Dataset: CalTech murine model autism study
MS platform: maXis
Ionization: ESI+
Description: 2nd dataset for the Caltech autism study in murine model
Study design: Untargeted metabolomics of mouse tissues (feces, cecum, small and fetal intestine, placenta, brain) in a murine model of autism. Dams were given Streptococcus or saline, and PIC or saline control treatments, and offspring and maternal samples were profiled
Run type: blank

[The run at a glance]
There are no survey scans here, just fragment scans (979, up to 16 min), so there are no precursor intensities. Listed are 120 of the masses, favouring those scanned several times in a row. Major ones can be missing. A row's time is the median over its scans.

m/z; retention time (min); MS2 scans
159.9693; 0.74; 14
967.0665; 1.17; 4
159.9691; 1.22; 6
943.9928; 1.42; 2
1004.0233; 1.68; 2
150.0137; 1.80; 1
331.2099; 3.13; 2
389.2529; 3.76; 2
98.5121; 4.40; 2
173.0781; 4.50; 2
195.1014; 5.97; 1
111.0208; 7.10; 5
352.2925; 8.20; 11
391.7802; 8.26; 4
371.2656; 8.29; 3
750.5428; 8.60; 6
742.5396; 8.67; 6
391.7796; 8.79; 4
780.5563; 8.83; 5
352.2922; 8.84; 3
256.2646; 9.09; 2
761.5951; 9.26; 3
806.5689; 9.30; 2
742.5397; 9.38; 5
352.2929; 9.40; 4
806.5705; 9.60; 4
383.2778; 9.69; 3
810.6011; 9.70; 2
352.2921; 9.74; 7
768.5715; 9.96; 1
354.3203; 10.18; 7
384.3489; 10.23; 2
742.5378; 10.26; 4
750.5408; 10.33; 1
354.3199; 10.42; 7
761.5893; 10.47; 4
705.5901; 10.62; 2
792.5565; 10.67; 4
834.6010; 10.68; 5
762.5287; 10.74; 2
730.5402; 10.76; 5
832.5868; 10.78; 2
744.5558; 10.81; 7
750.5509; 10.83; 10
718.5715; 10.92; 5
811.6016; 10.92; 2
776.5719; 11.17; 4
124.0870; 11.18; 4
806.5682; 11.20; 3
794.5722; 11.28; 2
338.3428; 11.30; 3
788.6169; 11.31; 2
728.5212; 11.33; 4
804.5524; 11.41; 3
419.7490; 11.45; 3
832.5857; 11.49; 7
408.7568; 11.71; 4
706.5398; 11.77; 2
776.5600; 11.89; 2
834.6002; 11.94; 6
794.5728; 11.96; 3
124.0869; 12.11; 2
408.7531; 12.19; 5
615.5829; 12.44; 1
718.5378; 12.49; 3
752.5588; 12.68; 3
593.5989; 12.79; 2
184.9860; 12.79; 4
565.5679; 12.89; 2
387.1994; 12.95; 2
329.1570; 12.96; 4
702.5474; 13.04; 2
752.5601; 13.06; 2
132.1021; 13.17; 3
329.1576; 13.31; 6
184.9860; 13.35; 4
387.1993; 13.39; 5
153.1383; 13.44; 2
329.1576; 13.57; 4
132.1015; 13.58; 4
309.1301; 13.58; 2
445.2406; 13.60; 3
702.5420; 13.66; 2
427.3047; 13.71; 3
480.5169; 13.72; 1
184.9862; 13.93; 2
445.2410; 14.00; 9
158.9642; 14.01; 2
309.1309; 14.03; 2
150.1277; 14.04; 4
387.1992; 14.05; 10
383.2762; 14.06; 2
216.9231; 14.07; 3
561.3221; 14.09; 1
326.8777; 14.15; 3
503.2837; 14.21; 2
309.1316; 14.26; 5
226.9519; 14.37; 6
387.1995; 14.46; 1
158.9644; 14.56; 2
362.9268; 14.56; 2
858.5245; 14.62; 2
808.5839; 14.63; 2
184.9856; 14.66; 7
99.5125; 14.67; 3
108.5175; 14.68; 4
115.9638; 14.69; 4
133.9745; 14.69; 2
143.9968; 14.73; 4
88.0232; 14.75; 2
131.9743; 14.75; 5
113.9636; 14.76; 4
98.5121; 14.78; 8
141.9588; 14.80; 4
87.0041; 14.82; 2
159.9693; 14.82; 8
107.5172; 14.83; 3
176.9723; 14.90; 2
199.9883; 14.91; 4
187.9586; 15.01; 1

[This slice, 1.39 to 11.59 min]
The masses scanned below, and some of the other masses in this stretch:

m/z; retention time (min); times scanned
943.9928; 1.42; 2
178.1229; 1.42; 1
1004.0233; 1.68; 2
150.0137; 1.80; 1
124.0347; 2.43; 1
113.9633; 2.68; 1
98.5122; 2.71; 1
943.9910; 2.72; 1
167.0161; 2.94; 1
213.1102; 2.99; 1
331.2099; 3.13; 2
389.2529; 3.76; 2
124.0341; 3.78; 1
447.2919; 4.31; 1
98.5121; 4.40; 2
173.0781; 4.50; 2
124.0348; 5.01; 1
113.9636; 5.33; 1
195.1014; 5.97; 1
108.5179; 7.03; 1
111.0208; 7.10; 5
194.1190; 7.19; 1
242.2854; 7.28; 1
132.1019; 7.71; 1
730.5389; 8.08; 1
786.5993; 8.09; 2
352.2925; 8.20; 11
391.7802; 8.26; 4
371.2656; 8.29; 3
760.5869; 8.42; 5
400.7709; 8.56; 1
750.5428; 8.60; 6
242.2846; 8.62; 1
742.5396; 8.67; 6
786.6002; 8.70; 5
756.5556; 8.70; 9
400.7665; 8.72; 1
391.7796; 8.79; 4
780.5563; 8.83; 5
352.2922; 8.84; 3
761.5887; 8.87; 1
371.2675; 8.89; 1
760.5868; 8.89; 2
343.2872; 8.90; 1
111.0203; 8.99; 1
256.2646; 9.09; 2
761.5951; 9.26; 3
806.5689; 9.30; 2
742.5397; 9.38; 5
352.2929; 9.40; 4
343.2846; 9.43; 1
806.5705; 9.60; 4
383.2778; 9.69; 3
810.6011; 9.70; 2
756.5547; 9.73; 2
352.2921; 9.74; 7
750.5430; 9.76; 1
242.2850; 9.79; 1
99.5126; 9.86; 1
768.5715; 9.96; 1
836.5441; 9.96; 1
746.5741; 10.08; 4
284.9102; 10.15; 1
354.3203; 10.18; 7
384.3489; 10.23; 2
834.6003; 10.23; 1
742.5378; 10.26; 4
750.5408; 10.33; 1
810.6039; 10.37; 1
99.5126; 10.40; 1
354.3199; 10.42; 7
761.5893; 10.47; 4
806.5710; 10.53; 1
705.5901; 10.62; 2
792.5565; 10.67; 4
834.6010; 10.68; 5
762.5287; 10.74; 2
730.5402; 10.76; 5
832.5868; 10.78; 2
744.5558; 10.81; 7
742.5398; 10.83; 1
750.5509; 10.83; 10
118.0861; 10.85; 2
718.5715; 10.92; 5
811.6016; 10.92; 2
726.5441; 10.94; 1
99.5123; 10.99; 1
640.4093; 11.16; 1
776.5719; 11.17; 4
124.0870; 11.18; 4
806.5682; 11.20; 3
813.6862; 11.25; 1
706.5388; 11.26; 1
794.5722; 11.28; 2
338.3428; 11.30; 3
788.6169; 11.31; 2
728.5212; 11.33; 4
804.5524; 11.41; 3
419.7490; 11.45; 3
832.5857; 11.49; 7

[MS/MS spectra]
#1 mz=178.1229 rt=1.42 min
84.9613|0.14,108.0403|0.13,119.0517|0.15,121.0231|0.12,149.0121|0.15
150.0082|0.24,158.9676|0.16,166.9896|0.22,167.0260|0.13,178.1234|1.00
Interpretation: Ion formula C11H16NO+; adduct and structure open. This scan alone may not settle the call. Some main peaks are unassigned, so the spectrum may be mixed.

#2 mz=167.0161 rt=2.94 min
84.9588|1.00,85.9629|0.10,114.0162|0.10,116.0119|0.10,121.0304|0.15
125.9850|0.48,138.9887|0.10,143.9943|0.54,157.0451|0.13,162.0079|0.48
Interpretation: Probably not a sample metabolite as such: manganese adduct ion, MnC6H10NO+.

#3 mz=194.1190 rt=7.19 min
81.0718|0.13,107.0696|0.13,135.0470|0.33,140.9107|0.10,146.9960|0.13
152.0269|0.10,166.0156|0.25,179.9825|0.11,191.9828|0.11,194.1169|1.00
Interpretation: Best ion formula, uncertain: C11H16NO2+. This scan alone may not settle the call. Some main peaks are unassigned, so the spectrum may be mixed.

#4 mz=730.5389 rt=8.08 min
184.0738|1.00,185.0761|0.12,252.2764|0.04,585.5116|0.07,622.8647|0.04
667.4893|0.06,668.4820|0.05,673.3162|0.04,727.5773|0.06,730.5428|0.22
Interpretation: phosphatidylcholine; PC 32:2; C40H76NO8P; [M+H]+.

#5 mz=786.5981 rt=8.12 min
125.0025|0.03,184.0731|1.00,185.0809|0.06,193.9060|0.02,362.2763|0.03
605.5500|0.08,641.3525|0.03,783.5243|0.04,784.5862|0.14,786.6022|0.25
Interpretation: Fragments are those of a phosphatidylcholine. Mass fits PC 36:2, C44H84NO8P, as [M+H]+.
Peak assignments:
  786.6022 precursor
  605.5500 C39H73O4+ loss of C5H12NO4P
  185.0809 C9H13O4+
  184.0731 C5H15NO4P+

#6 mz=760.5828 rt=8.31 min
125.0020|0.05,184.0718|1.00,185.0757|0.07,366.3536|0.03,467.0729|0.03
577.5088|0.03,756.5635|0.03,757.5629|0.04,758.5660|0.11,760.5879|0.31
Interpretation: PC 34:1, C42H82NO8P, [M+H]+; phosphatidylcholine by its class-specific fragments.
Peak assignments:
  760.5879 precursor
  184.0718 C5H15NO4P+

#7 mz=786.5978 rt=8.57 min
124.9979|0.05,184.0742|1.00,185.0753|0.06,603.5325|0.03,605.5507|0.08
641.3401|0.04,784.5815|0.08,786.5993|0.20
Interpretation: PC 36:2, C44H84NO8P, [M+H]+; phosphatidylcholine by its class-specific fragments.
Peak assignments:
  786.5993 precursor
  605.5507 C39H73O4+ loss of C5H12NO4P

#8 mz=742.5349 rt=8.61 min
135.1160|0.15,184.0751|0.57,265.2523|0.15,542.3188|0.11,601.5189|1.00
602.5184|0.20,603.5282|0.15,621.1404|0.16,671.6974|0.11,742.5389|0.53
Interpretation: Ion formula C41H77NO8P+; adduct and structure open.
Peak assignments:
  742.5389 precursor
  601.5189 C39H69O4+ loss of C2H8NO4P
  542.3188 C28H49NO7P+
  265.2523 C18H33O+
  184.0751 C12H10NO+
  135.1160 C10H15+

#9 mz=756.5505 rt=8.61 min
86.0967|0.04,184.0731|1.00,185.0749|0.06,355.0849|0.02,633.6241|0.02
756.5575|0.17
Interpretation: Fragments are those of a phosphatidylcholine. Mass fits PC 34:3, C42H78NO8P, as [M+H]+.
Peak assignments:
  756.5575 precursor
  184.0731 C5H15NO4P+

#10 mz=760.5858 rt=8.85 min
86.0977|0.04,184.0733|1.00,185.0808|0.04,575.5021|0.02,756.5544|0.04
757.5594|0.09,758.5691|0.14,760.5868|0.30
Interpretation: phosphatidylcholine; PC 34:1; C42H82NO8P; [M+H]+.
Peak assignments:
  760.5868 precursor
  184.0733 C5H15NO4P+

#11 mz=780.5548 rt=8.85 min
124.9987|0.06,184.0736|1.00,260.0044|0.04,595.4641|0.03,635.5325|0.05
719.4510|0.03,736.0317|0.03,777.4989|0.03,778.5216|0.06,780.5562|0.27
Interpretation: phosphatidylcholine; PC 36:5; C44H78NO8P; [M+H]+.
Peak assignments:
  780.5562 precursor
  184.0736 C5H15NO4P+
  124.9987 C2H6O4P+

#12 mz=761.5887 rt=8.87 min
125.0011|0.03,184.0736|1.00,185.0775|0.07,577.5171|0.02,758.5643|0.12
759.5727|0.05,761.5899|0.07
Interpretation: Probably PC 34:1, C42H82NO8P, as [M+H]+. The selected precursor is its M+1 isotope peak.

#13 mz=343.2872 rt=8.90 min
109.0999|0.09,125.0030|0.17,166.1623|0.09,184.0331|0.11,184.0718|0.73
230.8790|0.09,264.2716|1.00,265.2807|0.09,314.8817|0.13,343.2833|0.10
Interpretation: Unknown.

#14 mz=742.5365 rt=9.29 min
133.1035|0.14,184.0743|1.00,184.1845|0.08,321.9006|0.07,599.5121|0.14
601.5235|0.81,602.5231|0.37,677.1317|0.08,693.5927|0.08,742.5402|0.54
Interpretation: Ion formula C41H77NO8P+; adduct and structure open.
Peak assignments:
  742.5402 precursor
  602.5231 C35H73NO4P+ loss of C6H4O4
  599.5121 C36H72O4P+ loss of C5H5NO4

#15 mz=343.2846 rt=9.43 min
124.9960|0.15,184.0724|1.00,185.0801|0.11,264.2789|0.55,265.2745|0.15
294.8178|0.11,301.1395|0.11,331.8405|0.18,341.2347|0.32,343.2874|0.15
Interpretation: No confident match or formula.

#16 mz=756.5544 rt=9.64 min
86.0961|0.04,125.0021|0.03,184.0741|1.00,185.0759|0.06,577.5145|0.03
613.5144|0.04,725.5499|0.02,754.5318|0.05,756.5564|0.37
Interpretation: PC 34:3, C42H78NO8P, [M+H]+; phosphatidylcholine by its class-specific fragments.
Peak assignments:
  756.5564 precursor
  86.0961 C5H12N+

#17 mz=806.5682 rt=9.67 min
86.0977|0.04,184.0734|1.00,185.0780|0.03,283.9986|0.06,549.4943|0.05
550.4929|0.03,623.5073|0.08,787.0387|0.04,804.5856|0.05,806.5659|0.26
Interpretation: phosphatidylcholine; PC 38:6; C46H80NO8P; [M+H]+. Sum composition; the individual chains are not resolved.
Peak assignments:
  806.5659 precursor
  184.0734 C5H15NO4P+

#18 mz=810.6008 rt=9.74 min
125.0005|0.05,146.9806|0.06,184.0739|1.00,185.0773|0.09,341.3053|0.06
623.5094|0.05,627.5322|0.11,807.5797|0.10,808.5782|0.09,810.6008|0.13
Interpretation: Likely formula C46H84NO8P ([M+H]+, ion C46H85NO8P+). Class: Glycerophospholipids.
Peak assignments:
  810.6008 precursor
  627.5322 C41H71O4+ loss of C5H14NO4P
  341.3053 C21H41O3+
  125.0005 C2H6O4P+

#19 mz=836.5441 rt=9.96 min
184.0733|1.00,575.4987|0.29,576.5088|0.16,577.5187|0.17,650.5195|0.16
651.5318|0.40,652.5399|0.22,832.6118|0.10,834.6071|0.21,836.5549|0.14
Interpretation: Lipid: PS 40:6 (C46H78NO10P, [M+H]+).
Peak assignments:
  577.5187 C37H69O4+

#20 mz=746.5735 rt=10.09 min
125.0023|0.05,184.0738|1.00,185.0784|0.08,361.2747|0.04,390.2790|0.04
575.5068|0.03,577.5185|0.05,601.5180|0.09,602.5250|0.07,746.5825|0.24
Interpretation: Likely formula C41H80NO8P ([M+H]+, ion C41H81NO8P+).
Peak assignments:
  602.5250 C35H73NO4P+ loss of C6H8O4
  601.5180 C39H69O4+
  577.5185 C37H69O4+ loss of C4H12NO4P

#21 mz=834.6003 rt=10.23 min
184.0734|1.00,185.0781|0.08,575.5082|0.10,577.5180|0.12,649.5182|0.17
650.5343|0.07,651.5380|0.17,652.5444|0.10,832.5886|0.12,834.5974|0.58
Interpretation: Fragments are those of a phosphatidylcholine. Mass fits PC 40:6, C48H84NO8P, as [M+H]+. Only the total of carbons and double bonds is known.
Peak assignments:
  834.5974 precursor
  651.5380 C43H71O4+ loss of C5H14NO4P
  577.5180 C37H69O4+
  184.0734 C5H15NO4P+

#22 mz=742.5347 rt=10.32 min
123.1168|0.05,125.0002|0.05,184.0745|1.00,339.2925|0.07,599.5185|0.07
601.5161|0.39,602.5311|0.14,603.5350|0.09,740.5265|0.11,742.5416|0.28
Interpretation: Best ion formula, uncertain: C41H77NO8P+. Class: Glycerophospholipids.
Peak assignments:
  742.5416 precursor
  603.5350 C39H71O4+ loss of C2H6NO4P
  601.5161 C39H69O4+ loss of C2H8NO4P
  125.0002 C2H6O4P+
  123.1168 C9H15+

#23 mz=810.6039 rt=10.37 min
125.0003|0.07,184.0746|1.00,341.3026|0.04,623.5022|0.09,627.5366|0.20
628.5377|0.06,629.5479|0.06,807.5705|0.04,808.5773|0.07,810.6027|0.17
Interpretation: Likely formula C46H84NO8P ([M+H]+, ion C46H85NO8P+).
Peak assignments:
  810.6027 precursor
  629.5479 C41H73O4+ loss of C5H12NO4P
  623.5022 C34H72O7P+ loss of C12H13NO
  125.0003 C2H6O4P+

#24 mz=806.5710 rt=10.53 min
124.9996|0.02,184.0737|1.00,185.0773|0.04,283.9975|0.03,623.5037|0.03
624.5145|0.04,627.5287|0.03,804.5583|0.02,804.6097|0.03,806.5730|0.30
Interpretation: Lipid: PC 38:6 (C46H80NO8P, [M+H]+).
Peak assignments:
  806.5730 precursor
  184.0737 C5H15NO4P+

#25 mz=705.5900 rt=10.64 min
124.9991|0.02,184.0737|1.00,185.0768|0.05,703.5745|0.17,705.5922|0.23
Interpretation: [M+H]+ of SM 34:0;O2, C39H81N2O6P (rule-based lipid annotation).
Peak assignments:
  705.5922 precursor
  184.0737 C5H15NO4P+

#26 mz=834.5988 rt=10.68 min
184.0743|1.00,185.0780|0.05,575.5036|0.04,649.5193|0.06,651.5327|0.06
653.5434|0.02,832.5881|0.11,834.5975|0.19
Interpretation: [M+H]+ of PC 40:6, C48H84NO8P (rule-based lipid annotation).
Peak assignments:
  834.5975 precursor
  575.5036 C37H67O4+

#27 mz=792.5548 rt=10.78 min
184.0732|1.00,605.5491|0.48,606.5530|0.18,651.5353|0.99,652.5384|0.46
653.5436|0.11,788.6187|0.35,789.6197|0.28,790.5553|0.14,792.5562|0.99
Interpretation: Ion formula C45H79NO8P+; adduct and structure open. Class: Glycerophospholipids.
Peak assignments:
  792.5562 precursor
  651.5353 C43H71O4+ loss of C2H8NO4P
  605.5491 C39H73O4+ loss of C6H6NO4P
  184.0732 C5H15NO4P+

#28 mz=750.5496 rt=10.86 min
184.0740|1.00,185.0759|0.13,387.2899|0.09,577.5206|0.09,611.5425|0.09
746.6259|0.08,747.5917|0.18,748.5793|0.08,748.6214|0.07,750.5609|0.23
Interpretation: Best ion formula, uncertain: C40H81NO7PS+.
Peak assignments:
  611.5425 C38H75O3S+ loss of C2H6NO4P
  577.5206 C37H69O4+

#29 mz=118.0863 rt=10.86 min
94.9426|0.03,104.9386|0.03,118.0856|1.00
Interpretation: Best ion formula, uncertain: C5H12NO2+.

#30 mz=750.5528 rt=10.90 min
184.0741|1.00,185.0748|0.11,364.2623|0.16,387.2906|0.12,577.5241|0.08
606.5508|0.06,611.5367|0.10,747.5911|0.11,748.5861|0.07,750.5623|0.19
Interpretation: Tentatively palmitoyl monothiophosphatidylcholine, CCCCCCCCCCCCCCCC(=O)OCC(COP(=O)([O-])OCC[N+](C)(C)C)SC(=O)CCCCCCCCCCCCCCC or a related isomer (C40H80NO7PS, [M+H]+). This scan alone may not settle the call.
Candidates, with the chance of each:
  palmitoyl monothiophosphatidylcholine, CCCCCCCCCCCCCCCC(=O)OCC(COP(=O)([O-])OCC[N+](C)(C)C)SC(=O)CCCCCCCCCCCCCCC as [M+H]+: 0.23
  palmitoyl monothiophosphatidylcholine, CCCCCCCCCCCCCCCC(=O)OCC(COP(=O)(O)OCC[N+](C)(C)C)SC(=O)CCCCCCCCCCCCCCC as [M]+: 0.14
  none of these: 0.63

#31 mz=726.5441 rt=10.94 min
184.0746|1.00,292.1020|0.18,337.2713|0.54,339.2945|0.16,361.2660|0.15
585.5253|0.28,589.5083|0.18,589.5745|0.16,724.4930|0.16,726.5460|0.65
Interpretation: Best ion formula, uncertain: C41H77NO7P+.
Peak assignments:
  726.5460 precursor
  585.5253 C39H69O3+ loss of C2H8NO4P
  337.2713 C21H37O3+

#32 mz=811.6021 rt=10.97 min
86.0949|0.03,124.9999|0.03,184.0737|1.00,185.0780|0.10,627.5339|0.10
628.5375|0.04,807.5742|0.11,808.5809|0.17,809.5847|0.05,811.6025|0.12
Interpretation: Probably PC 38:4, C46H84NO8P, as [M+H]+. The selected precursor is its M+1 isotope peak.

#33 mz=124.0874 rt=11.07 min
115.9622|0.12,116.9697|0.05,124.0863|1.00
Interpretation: Best ion formula, uncertain: C6H10N3+. This scan alone may not settle the call.

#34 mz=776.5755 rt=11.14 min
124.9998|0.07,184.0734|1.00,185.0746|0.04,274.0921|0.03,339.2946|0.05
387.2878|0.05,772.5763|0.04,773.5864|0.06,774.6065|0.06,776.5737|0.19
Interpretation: Probably PC 34:1;O, C42H82NO9P, as [M+H]+.
Peak assignments:
  776.5737 precursor
  387.2878 C25H39O3+
  184.0734 C5H15NO4P+
  124.9998 C2H6O4P+

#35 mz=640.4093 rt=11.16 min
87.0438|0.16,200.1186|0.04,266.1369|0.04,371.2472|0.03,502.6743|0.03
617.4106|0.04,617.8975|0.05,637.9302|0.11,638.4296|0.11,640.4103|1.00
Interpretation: No confident match or formula.

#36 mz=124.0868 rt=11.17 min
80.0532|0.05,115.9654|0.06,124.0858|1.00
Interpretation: Best ion formula, uncertain: C6H10N3+. This scan alone may not settle the call.

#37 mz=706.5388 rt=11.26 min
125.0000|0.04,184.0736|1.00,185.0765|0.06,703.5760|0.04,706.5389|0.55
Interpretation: [M+H]+ of PC 30:0, C38H76NO8P (rule-based lipid annotation).
Peak assignments:
  706.5389 precursor
  184.0736 C5H15NO4P+

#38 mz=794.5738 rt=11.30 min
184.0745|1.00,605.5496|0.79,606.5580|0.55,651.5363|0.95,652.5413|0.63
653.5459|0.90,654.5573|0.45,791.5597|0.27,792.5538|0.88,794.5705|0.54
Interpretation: Best ion formula, uncertain: C45H81NO8P+.
Peak assignments:
  794.5705 precursor
  654.5573 C39H77NO4P+ loss of C6H4O4
  652.5413 C39H75NO4P+ loss of C6H6O4
  605.5496 C39H73O4+ loss of C6H8NO4P

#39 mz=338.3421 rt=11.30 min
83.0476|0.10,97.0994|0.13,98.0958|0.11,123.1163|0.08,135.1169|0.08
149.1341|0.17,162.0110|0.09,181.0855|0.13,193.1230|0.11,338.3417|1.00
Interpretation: Best ion formula, uncertain: C22H44NO+. This scan alone may not settle the call.

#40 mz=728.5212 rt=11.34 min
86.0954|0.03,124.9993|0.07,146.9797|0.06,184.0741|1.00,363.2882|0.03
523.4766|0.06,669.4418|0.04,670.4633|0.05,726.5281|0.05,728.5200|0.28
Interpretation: Elutes with scan 37, and together they fit one molecule, C38H76NO8P, as [M+H]+ there and [M+Na]+ here. So this ion is probably C38H76NNaO8P+.

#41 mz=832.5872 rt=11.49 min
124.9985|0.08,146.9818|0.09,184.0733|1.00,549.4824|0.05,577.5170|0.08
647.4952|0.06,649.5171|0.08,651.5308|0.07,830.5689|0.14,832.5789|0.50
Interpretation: Likely formula C48H82NO8P ([M+H]+, ion C48H83NO8P+).
Peak assignments:
  832.5789 precursor
  647.4952 C36H72O7P+ loss of C12H11NO
  577.5170 C37H69O4+
  184.0733 C5H15NO4P+
  124.9985 C2H6O4P+

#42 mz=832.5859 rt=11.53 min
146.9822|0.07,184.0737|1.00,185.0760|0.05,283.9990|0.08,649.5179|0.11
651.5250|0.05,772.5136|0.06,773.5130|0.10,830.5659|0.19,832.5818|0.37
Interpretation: Likely formula C48H82NO8P ([M+H]+, ion C48H83NO8P+). Class: Glycerophospholipids.
Peak assignments:
  832.5818 precursor
  773.5130 C45H74O8P+ loss of C3H9N
  184.0737 C5H15NO4P+

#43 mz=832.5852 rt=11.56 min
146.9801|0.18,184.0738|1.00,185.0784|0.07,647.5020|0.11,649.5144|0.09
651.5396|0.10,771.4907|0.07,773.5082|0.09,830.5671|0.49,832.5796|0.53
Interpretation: Likely formula C48H82NO8P ([M+H]+, ion C48H83NO8P+). This scan alone may not settle the call.
Peak assignments:
  832.5796 precursor
  773.5082 C45H74O8P+ loss of C3H9N

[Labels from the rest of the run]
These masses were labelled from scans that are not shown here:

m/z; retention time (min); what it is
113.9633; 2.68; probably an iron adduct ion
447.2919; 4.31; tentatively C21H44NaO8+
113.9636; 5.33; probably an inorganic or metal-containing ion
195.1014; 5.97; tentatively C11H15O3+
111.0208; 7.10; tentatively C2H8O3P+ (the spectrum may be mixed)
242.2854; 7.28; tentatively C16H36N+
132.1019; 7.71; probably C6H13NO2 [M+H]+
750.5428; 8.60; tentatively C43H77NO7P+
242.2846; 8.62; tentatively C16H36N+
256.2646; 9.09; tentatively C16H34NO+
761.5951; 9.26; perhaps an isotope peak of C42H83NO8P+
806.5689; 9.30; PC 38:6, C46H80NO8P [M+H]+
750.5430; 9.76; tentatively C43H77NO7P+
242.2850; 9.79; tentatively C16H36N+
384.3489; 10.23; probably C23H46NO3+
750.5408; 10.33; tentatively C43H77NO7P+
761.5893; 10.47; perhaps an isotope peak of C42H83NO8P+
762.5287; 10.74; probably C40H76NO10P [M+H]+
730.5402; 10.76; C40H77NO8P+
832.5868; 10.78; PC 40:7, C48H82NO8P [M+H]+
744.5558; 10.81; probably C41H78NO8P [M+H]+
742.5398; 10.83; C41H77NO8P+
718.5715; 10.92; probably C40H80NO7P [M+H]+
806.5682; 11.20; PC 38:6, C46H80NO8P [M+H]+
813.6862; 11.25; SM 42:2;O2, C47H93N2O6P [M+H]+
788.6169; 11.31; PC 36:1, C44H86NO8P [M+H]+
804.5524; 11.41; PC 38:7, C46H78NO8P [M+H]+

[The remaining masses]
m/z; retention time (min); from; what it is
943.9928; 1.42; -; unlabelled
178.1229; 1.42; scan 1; probably C11H16NO+ (the spectrum may be mixed)
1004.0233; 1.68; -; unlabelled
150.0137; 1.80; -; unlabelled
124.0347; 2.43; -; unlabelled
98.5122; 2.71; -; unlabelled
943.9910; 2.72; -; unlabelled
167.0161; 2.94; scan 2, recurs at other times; probably a manganese adduct ion (perhaps background, or a peak's tail)
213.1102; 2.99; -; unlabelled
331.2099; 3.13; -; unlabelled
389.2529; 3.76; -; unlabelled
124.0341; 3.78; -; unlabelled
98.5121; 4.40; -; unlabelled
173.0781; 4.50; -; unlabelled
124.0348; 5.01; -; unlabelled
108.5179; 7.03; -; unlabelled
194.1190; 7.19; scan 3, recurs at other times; tentatively C11H16NO2+ (the spectrum may be mixed) (perhaps background, or a peak's tail)
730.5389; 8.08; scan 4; PC 32:2, C40H76NO8P [M+H]+
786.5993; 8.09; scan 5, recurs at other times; PC 36:2, C44H84NO8P [M+H]+ (perhaps background, or a peak's tail)
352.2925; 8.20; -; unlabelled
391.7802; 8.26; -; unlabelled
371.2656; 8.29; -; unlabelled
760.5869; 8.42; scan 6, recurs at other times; PC 34:1, C42H82NO8P [M+H]+ (perhaps background, or a peak's tail)
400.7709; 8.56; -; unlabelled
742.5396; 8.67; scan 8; C41H77NO8P+
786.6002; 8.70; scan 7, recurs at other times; PC 36:2, C44H84NO8P [M+H]+ (perhaps background, or a peak's tail)
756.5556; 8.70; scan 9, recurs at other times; PC 34:3, C42H78NO8P [M+H]+ (perhaps background, or a peak's tail)
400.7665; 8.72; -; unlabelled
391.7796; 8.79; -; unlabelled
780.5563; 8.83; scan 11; PC 36:5, C44H78NO8P [M+H]+
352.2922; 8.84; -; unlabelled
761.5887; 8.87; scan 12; perhaps an isotope peak of C42H83NO8P+
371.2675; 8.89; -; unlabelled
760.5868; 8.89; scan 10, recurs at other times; PC 34:1, C42H82NO8P [M+H]+ (perhaps background, or a peak's tail)
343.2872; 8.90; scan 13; unlabelled
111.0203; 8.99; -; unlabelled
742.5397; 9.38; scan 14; C41H77NO8P+
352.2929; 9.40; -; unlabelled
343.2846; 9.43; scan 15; unlabelled
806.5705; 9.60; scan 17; PC 38:6, C46H80NO8P [M+H]+
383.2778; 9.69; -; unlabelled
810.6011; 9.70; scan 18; probably C46H84NO8P [M+H]+
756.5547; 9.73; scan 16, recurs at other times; PC 34:3, C42H78NO8P [M+H]+ (perhaps background, or a peak's tail)
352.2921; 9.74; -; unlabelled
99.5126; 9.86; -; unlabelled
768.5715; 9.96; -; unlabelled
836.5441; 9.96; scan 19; PS 40:6, C46H78NO10P [M+H]+
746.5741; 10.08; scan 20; probably C41H80NO8P [M+H]+
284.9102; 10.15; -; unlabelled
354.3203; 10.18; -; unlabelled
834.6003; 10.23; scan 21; PC 40:6, C48H84NO8P [M+H]+
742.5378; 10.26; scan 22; tentatively C41H77NO8P+
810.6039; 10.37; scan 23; probably C46H84NO8P [M+H]+
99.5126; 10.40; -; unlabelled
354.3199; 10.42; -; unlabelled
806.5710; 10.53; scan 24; PC 38:6, C46H80NO8P [M+H]+
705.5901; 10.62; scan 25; SM 34:0;O2, C39H81N2O6P [M+H]+
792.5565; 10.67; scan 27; C45H79NO8P+
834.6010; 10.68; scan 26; PC 40:6, C48H84NO8P [M+H]+
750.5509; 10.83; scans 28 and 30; tentatively palmitoyl monothiophosphatidylcholine or an isomer, C40H80NO7PS [M+H]+
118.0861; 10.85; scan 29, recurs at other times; tentatively C5H12NO2+ (perhaps background, or a peak's tail)
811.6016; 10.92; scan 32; perhaps an isotope peak of C46H85NO8P+
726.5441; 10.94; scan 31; tentatively C41H77NO7P+
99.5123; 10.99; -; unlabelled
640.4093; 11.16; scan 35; unlabelled
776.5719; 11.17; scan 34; likely PC 34:1;O, C42H82NO9P [M+H]+
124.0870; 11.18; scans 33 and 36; tentatively C6H10N3+
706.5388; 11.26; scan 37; PC 30:0, C38H76NO8P [M+H]+
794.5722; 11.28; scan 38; tentatively C45H81NO8P+
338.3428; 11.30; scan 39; tentatively C22H44NO+
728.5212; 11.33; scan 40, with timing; probably [M+Na]+ of the molecule that gives 706.5388 (PC 30:0)
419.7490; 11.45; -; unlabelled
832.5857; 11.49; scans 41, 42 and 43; probably C48H82NO8P [M+H]+

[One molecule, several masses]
- At 11.26 min, 2 masses probably come from one molecule, PC 30:0 (C38H76NO8P): 706.5388 [M+H]+ and 728.5212 [M+Na]+.